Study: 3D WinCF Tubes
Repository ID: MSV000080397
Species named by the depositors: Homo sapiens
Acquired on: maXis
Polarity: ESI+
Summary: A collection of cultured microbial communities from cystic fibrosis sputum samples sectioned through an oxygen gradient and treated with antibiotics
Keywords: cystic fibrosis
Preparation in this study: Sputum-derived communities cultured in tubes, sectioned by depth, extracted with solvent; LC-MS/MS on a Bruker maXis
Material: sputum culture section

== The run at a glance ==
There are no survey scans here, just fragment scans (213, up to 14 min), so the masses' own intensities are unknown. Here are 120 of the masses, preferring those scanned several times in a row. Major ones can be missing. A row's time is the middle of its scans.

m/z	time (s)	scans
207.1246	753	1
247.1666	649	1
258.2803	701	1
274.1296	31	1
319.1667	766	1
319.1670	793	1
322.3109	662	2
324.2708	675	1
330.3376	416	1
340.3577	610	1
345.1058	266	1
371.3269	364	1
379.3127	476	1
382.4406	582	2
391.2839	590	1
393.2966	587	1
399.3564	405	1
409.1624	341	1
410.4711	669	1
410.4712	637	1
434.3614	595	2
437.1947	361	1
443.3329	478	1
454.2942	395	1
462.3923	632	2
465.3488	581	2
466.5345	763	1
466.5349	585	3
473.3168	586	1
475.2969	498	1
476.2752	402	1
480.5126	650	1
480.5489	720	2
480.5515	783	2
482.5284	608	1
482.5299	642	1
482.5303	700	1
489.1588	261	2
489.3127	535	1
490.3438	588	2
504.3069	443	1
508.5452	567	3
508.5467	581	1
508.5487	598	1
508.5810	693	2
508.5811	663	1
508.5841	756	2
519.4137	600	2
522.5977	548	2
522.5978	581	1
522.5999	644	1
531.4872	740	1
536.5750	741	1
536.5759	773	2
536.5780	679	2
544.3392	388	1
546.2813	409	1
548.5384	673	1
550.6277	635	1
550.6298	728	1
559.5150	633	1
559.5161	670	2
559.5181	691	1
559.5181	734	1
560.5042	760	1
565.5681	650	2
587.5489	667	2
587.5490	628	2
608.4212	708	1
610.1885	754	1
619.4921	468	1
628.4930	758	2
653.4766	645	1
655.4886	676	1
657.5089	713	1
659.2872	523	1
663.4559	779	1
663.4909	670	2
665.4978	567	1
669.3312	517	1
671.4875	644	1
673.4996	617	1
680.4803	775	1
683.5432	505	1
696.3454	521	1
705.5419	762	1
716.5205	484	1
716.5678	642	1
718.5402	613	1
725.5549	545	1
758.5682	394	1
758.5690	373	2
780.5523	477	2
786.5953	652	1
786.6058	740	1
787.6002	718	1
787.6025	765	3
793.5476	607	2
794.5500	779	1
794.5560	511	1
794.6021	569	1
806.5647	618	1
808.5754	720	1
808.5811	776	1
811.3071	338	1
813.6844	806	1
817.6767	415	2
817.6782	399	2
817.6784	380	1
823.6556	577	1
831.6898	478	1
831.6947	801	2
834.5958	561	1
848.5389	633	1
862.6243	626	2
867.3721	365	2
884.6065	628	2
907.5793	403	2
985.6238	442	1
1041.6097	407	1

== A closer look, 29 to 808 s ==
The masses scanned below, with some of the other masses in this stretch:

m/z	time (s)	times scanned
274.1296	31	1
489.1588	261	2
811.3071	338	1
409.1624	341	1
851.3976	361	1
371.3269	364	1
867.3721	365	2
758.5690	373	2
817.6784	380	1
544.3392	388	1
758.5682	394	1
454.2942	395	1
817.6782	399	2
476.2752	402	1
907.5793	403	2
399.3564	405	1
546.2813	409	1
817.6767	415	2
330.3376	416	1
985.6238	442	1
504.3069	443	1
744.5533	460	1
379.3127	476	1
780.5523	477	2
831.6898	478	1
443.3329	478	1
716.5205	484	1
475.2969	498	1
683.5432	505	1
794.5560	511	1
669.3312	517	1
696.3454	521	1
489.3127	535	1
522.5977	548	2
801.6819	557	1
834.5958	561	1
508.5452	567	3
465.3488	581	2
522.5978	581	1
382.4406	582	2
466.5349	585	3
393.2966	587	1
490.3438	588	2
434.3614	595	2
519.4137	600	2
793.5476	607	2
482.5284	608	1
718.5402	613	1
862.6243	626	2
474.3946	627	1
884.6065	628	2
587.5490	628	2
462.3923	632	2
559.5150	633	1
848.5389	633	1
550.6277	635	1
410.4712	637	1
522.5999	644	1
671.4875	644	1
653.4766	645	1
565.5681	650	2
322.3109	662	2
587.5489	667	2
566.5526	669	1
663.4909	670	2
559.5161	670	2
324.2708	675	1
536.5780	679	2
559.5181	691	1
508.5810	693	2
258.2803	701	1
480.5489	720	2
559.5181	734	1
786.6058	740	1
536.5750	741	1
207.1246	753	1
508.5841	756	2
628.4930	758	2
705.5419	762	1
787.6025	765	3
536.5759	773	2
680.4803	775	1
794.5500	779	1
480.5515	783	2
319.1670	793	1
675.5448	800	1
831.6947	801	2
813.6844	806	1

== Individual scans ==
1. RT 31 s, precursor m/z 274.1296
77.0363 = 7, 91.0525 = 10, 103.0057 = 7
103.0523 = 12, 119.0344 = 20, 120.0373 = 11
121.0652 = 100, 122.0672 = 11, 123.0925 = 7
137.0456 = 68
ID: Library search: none. Tentative formulas, best first: C13H16N5O2+, score 0.61. If right, neutral C13H15N5O2, [M+H]+. Under C13H16N5O2+: fragments: 137.0456 C5H5N4O+, 123.0925 C7H11N2+, 121.0652 C8H9O+, 119.0344 C5H3N4+, 91.0525 C7H7+.

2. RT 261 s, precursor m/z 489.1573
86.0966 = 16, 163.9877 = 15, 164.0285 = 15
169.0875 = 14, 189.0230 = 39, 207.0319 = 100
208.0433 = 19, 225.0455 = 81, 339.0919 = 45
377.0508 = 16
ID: Likely siloxane background ion. A better scan would help confirm this.

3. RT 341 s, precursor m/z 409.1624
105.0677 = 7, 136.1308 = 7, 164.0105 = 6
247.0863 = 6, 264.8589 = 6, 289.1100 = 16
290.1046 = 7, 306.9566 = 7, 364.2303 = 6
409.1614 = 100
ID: Best ion formula, uncertain: C22H26NaO6+. A better scan would help confirm this.

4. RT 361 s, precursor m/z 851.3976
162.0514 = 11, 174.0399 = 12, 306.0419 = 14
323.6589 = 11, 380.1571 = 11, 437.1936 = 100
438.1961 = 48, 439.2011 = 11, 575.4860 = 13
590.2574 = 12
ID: Best ion formula, uncertain: C48H60NaO12+. A better scan would help confirm this.

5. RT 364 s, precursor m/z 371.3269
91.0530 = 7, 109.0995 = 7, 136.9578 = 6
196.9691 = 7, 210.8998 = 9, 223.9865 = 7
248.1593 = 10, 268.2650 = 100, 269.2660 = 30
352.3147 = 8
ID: Best ion formula, uncertain: C21H43N2O3+.

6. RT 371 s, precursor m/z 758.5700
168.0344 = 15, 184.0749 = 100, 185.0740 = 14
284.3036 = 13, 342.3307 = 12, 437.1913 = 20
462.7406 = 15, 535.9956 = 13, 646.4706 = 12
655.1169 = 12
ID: [M+H]+ of PC 34:2, C42H80NO8P (rule-based lipid annotation). Only the total of carbons and double bonds is known.

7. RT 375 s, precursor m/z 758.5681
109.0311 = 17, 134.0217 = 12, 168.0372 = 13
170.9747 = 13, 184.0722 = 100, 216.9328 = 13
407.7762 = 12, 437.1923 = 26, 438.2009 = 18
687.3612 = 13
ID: [M+H]+ of PC 34:2, C42H80NO8P (rule-based lipid annotation). Only the total of carbons and double bonds is known.

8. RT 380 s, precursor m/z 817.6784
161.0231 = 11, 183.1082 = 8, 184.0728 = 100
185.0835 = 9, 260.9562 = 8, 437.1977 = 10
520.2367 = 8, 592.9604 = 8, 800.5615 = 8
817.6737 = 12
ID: A weak lead: PC O-38:2, C46H90NO7P, [M+NH4]+.
Annotated peaks: 161.0231 = C9H5O3+; 817.6737 = precursor

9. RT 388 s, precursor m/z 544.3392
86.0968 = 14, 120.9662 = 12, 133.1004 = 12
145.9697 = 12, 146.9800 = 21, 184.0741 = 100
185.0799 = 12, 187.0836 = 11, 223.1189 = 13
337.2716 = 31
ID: C28H51NO7P+; most likely C28H50NO7P as [M+H]+. No structure assigned. Likely class: Glycerophospholipids.
Annotated peaks: 86.0968 = C5H12N+; 133.1004 = C10H13+; 337.2716 = C21H37O3+

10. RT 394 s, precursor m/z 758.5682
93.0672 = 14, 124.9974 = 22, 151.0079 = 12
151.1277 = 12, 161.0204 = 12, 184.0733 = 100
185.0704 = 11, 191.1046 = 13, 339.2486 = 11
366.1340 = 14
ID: Level 3: PC 34:2 | C42H80NO8P | [M+H]+. Sum composition; the individual chains are not resolved.
Annotated peaks: 161.0204 = C2H10O6P+; 191.1046 = C12H15O2+

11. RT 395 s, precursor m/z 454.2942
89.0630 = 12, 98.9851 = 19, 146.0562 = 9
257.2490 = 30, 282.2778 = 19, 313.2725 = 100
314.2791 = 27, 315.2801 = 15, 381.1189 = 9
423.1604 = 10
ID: lysophosphatidylethanolamine; LPE 16:0; C21H44NO7P; [M+H]+.
Annotated peaks: 98.9851 = H4O4P+; 282.2778 = C18H36NO+; 313.2725 = C19H37O3+

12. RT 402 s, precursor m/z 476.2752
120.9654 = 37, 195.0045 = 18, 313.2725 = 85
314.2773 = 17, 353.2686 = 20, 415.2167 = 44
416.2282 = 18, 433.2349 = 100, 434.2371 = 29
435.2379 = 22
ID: Ion formula C21H44NNaO7P+; adduct and structure open. Likely class: Glycerophospholipids.
Annotated peaks: 313.2725 = C19H37O3+; 433.2349 = C19H39NaO7P+ (C2H5N lost)

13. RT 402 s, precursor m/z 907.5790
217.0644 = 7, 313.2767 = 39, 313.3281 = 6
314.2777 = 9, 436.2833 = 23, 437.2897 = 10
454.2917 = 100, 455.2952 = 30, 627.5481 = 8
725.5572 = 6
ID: Best ion formula, uncertain: C42H89N2O14P2+.

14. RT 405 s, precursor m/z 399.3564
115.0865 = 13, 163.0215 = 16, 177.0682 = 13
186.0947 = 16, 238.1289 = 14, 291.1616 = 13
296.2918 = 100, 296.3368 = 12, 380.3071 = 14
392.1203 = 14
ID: Best ion formula, uncertain: C23H47N2O3+. Some main peaks are unassigned, so the spectrum may be mixed.

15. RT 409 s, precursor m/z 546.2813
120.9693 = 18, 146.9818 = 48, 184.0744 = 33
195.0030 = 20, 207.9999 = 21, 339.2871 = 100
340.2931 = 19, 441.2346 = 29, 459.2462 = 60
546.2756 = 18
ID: Probably LPS 18:1, C24H46NO9P, as [M+Na]+.
Annotated peaks: 120.9693 = C2H2O4P+; 146.9818 = C2H5NaO4P+; 546.2756 = precursor

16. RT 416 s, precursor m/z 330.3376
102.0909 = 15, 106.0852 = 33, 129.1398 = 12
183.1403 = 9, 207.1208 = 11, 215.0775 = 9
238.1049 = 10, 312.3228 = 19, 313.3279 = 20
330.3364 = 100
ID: Best ion formula, uncertain: C20H44NO2+.

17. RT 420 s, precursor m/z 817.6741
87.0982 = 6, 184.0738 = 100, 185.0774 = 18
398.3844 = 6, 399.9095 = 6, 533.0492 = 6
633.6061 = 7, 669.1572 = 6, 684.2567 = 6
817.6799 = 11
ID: A weak lead: PC O-38:2, C46H90NO7P, [M+NH4]+. A better scan would help confirm this.

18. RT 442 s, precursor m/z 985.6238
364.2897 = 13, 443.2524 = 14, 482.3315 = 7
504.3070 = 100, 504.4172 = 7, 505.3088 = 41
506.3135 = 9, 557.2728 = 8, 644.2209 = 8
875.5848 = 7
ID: Best ion formula, uncertain: C46H96N2NaO14P2+. A better scan would help confirm this.

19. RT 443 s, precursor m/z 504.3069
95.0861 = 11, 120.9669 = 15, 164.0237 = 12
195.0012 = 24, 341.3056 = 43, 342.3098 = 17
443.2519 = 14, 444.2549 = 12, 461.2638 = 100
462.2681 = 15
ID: Probably LPE 18:0, C23H48NO7P, as [M+Na]+.
Annotated peaks: 95.0861 = C7H11+; 120.9669 = C2H2O4P+; 195.0012 = C3H9NaO6P+; 341.3056 = C21H41O3+; 443.2519 = C21H41NaO6P+ (C2H7NO lost); 461.2638 = C21H43NaO7P+ (C2H5N lost)

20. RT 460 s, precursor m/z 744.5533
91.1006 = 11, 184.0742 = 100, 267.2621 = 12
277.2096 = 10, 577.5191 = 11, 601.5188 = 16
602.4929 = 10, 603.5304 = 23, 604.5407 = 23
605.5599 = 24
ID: Best ion formula, uncertain: C41H79NO8P+. Likely class: Glycerophospholipids.
Annotated peaks: 577.5191 = C37H69O4+; 601.5188 = C39H69O4+; 603.5304 = C39H71O4+; 604.5407 = C35H75NO4P+

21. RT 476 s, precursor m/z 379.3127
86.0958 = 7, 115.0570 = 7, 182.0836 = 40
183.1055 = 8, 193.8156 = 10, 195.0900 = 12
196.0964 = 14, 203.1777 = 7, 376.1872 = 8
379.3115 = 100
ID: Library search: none. No confident formula. Small ions: 86.0958 C5H12N+. Possible markers: 86.0958 (leucine or isoleucine immonium).

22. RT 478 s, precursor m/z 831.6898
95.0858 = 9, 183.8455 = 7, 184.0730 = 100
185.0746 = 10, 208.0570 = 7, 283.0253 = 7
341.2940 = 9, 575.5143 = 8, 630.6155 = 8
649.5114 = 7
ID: Best ion formula, uncertain: C47H96N2O7P+. A better scan would help confirm this.
Annotated peaks: 95.0858 = C7H11+; 575.5143 = C34H72O4P+; 630.6155 = C42H80NO2+; 649.5114 = C36H74O7P+

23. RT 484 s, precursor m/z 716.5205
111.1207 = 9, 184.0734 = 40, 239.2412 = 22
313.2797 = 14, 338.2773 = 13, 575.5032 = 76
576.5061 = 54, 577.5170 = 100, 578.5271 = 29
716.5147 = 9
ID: Ion formula C39H75NO8P+; adduct and structure open. Likely class: Glycerophospholipids.
Annotated peaks: 575.5032 = C37H67O4+; 576.5061 = C33H71NO4P+; 577.5170 = C37H69O4+; 716.5147 = precursor

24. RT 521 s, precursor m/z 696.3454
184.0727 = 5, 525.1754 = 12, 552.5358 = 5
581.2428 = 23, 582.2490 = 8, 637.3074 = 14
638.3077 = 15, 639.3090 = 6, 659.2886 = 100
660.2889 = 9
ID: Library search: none. No confident formula.

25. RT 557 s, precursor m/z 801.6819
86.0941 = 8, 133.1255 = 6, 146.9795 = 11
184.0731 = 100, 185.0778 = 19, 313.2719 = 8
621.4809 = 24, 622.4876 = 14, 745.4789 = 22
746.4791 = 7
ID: C46H94N2O6P+; most likely C46H93N2O6P as [M+H]+. No structure assigned. Likely class: Sphingolipids.
Annotated peaks: 313.2719 = C19H37O3+

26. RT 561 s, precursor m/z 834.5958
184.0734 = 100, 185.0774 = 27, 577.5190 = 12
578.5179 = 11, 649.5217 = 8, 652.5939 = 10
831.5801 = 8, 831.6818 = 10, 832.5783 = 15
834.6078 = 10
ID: PC 40:6, C48H84NO8P, [M+H]+; phosphatidylcholine by its class-specific fragments. Sum composition; the individual chains are not resolved.
Annotated peaks: 577.5190 = C37H69O4+; 649.5217 = C43H69O4+; 834.6078 = precursor

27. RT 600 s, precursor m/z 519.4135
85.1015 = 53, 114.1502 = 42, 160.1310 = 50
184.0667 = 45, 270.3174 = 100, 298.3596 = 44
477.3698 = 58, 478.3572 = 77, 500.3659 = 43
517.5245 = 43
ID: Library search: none. No confident formula. Small ions: 85.1015 C6H13+.

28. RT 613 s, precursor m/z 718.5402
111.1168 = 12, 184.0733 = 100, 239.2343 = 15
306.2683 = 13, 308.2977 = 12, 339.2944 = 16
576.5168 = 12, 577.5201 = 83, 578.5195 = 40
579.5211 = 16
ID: Ion formula C39H77NO8P+; adduct and structure open. Likely class: Glycerophospholipids.
Annotated peaks: 111.1168 = C8H15+; 239.2343 = C16H31O+; 577.5201 = C37H69O4+

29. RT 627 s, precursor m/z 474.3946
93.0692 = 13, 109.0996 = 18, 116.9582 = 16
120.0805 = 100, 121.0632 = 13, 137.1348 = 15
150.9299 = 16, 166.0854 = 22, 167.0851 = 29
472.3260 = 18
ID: Ion formula C30H52NO3+; adduct and structure open.
Annotated peaks: 93.0692 = C7H9+; 109.0996 = C8H13+; 120.0805 = C8H10N+; 121.0632 = C8H9O+; 166.0854 = C9H12NO2+; 167.0851 = C13H11+

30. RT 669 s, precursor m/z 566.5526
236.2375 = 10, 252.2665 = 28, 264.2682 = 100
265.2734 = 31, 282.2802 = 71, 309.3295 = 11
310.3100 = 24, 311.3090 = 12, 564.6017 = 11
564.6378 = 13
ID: The fragments point to ceramide: Cer 18:1;O2/18:0, C36H71NO3, [M+H]+.
Annotated peaks: 236.2375 = C16H30N+; 252.2665 = C17H34N+; 264.2682 = C18H34N+; 282.2802 = C18H36NO+; 310.3100 = C20H40NO+

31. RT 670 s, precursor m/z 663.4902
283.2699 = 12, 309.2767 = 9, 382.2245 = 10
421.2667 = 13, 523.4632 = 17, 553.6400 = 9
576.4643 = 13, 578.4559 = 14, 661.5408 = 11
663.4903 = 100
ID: Best ion formula, uncertain: C36H68N2NaO7+. This spectrum alone may not be enough to confirm it.

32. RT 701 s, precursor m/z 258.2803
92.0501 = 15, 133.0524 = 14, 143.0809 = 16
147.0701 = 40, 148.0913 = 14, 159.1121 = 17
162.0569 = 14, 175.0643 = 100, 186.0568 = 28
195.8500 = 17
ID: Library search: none. No confident formula.

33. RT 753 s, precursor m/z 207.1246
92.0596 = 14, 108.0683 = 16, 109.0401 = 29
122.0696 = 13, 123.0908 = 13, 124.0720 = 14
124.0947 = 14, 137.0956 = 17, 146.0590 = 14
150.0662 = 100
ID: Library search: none. Tentative formulas, best first: C10H15N4O+, score 0.09.

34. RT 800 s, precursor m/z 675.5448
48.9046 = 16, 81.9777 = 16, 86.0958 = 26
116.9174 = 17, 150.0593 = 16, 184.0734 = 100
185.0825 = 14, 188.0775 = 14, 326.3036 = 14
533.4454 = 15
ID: sphingomyelin; SM 32:1;O2; C37H75N2O6P; [M+H]+.
Annotated peaks: 86.0958 = C5H12N+; 326.3036 = C20H40NO2+

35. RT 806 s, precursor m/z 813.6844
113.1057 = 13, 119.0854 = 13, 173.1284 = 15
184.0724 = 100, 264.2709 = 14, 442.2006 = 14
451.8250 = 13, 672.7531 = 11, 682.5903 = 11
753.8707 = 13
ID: Level 3: SM 42:2;O2 | C47H93N2O6P | [M+H]+. Only the total of carbons and double bonds is known.
Annotated peaks: 113.1057 = C6H13N2+; 119.0854 = C9H11+; 173.1284 = C8H17N2O2+

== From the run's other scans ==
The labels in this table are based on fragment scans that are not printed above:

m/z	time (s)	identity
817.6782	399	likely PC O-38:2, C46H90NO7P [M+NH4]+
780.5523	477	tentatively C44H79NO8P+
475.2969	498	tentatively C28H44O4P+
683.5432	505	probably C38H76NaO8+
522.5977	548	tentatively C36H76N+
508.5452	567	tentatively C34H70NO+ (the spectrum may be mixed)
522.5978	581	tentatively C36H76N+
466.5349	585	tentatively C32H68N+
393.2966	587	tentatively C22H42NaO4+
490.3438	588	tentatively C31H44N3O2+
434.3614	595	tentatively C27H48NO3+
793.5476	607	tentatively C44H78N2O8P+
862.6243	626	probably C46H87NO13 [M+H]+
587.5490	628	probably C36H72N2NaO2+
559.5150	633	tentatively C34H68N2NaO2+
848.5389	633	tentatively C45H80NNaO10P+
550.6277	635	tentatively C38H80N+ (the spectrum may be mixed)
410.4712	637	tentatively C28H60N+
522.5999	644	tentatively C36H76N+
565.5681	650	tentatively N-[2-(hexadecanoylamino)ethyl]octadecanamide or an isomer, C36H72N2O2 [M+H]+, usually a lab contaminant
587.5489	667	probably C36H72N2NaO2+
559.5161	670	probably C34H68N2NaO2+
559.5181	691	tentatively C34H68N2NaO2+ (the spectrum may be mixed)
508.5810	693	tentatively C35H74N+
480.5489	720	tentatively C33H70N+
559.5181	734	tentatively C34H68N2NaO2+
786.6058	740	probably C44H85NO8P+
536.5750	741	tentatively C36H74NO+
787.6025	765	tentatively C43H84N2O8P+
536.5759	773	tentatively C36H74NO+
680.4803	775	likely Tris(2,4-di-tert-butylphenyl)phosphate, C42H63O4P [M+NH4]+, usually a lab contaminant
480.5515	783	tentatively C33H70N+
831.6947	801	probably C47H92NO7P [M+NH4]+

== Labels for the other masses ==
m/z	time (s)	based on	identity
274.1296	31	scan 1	unlabelled
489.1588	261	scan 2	probably a siloxane background ion
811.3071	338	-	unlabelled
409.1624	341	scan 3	tentatively C22H26NaO6+
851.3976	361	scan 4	tentatively C48H60NaO12+
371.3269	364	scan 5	tentatively C21H43N2O3+
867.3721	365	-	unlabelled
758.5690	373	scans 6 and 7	PC 34:2, C42H80NO8P [M+H]+
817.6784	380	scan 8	tentatively PC O-38:2, C46H90NO7P [M+NH4]+
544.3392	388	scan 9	probably C28H50NO7P [M+H]+
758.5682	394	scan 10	PC 34:2, C42H80NO8P [M+H]+
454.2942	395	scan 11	LPE 16:0, C21H44NO7P [M+H]+
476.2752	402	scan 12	C21H44NNaO7P+
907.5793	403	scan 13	tentatively C42H89N2O14P2+
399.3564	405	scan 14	tentatively C23H47N2O3+ (the spectrum may be mixed)
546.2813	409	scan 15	likely LPS 18:1, C24H46NO9P [M+Na]+
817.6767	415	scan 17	tentatively PC O-38:2, C46H90NO7P [M+NH4]+
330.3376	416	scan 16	tentatively C20H44NO2+
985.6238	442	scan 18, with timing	probably [2M+Na]+ of the molecule that gives 504.3069 (likely LPE 18:0)
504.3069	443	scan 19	likely LPE 18:0, C23H48NO7P [M+Na]+
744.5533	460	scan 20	tentatively C41H79NO8P+
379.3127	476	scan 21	unlabelled
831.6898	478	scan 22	tentatively C47H96N2O7P+
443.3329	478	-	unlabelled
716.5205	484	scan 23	C39H75NO8P+
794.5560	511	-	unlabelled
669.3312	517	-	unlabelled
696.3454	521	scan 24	unlabelled
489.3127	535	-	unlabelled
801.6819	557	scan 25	probably C46H93N2O6P [M+H]+
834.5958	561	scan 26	PC 40:6, C48H84NO8P [M+H]+
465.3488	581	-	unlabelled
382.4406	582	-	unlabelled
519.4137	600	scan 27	unlabelled
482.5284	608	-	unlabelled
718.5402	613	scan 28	C39H77NO8P+
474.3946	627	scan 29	C30H52NO3+
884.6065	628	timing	probably [M+Na]+ of the molecule that gives 862.6243 (C46H87NO13)
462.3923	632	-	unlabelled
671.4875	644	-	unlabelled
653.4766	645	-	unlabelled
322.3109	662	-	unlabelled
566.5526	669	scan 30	Cer 18:1;O2/18:0, C36H71NO3 [M+H]+
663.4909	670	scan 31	tentatively C36H68N2NaO7+
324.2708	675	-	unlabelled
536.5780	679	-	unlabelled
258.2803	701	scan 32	unlabelled
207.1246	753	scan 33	unlabelled
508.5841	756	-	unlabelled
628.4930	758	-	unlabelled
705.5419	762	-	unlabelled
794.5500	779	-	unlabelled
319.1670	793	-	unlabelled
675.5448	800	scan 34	SM 32:1;O2, C37H75N2O6P [M+H]+
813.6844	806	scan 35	SM 42:2;O2, C47H93N2O6P [M+H]+

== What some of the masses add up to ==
- At 443 s, 2 masses probably come from one molecule, likely LPE 18:0 (C23H48NO7P): 504.3069 [M+Na]+ and 985.6238 [2M+Na]+.
- At 626 s, 2 masses probably come from one molecule, C46H87NO13: 862.6243 [M+H]+ and 884.6065 [M+Na]+.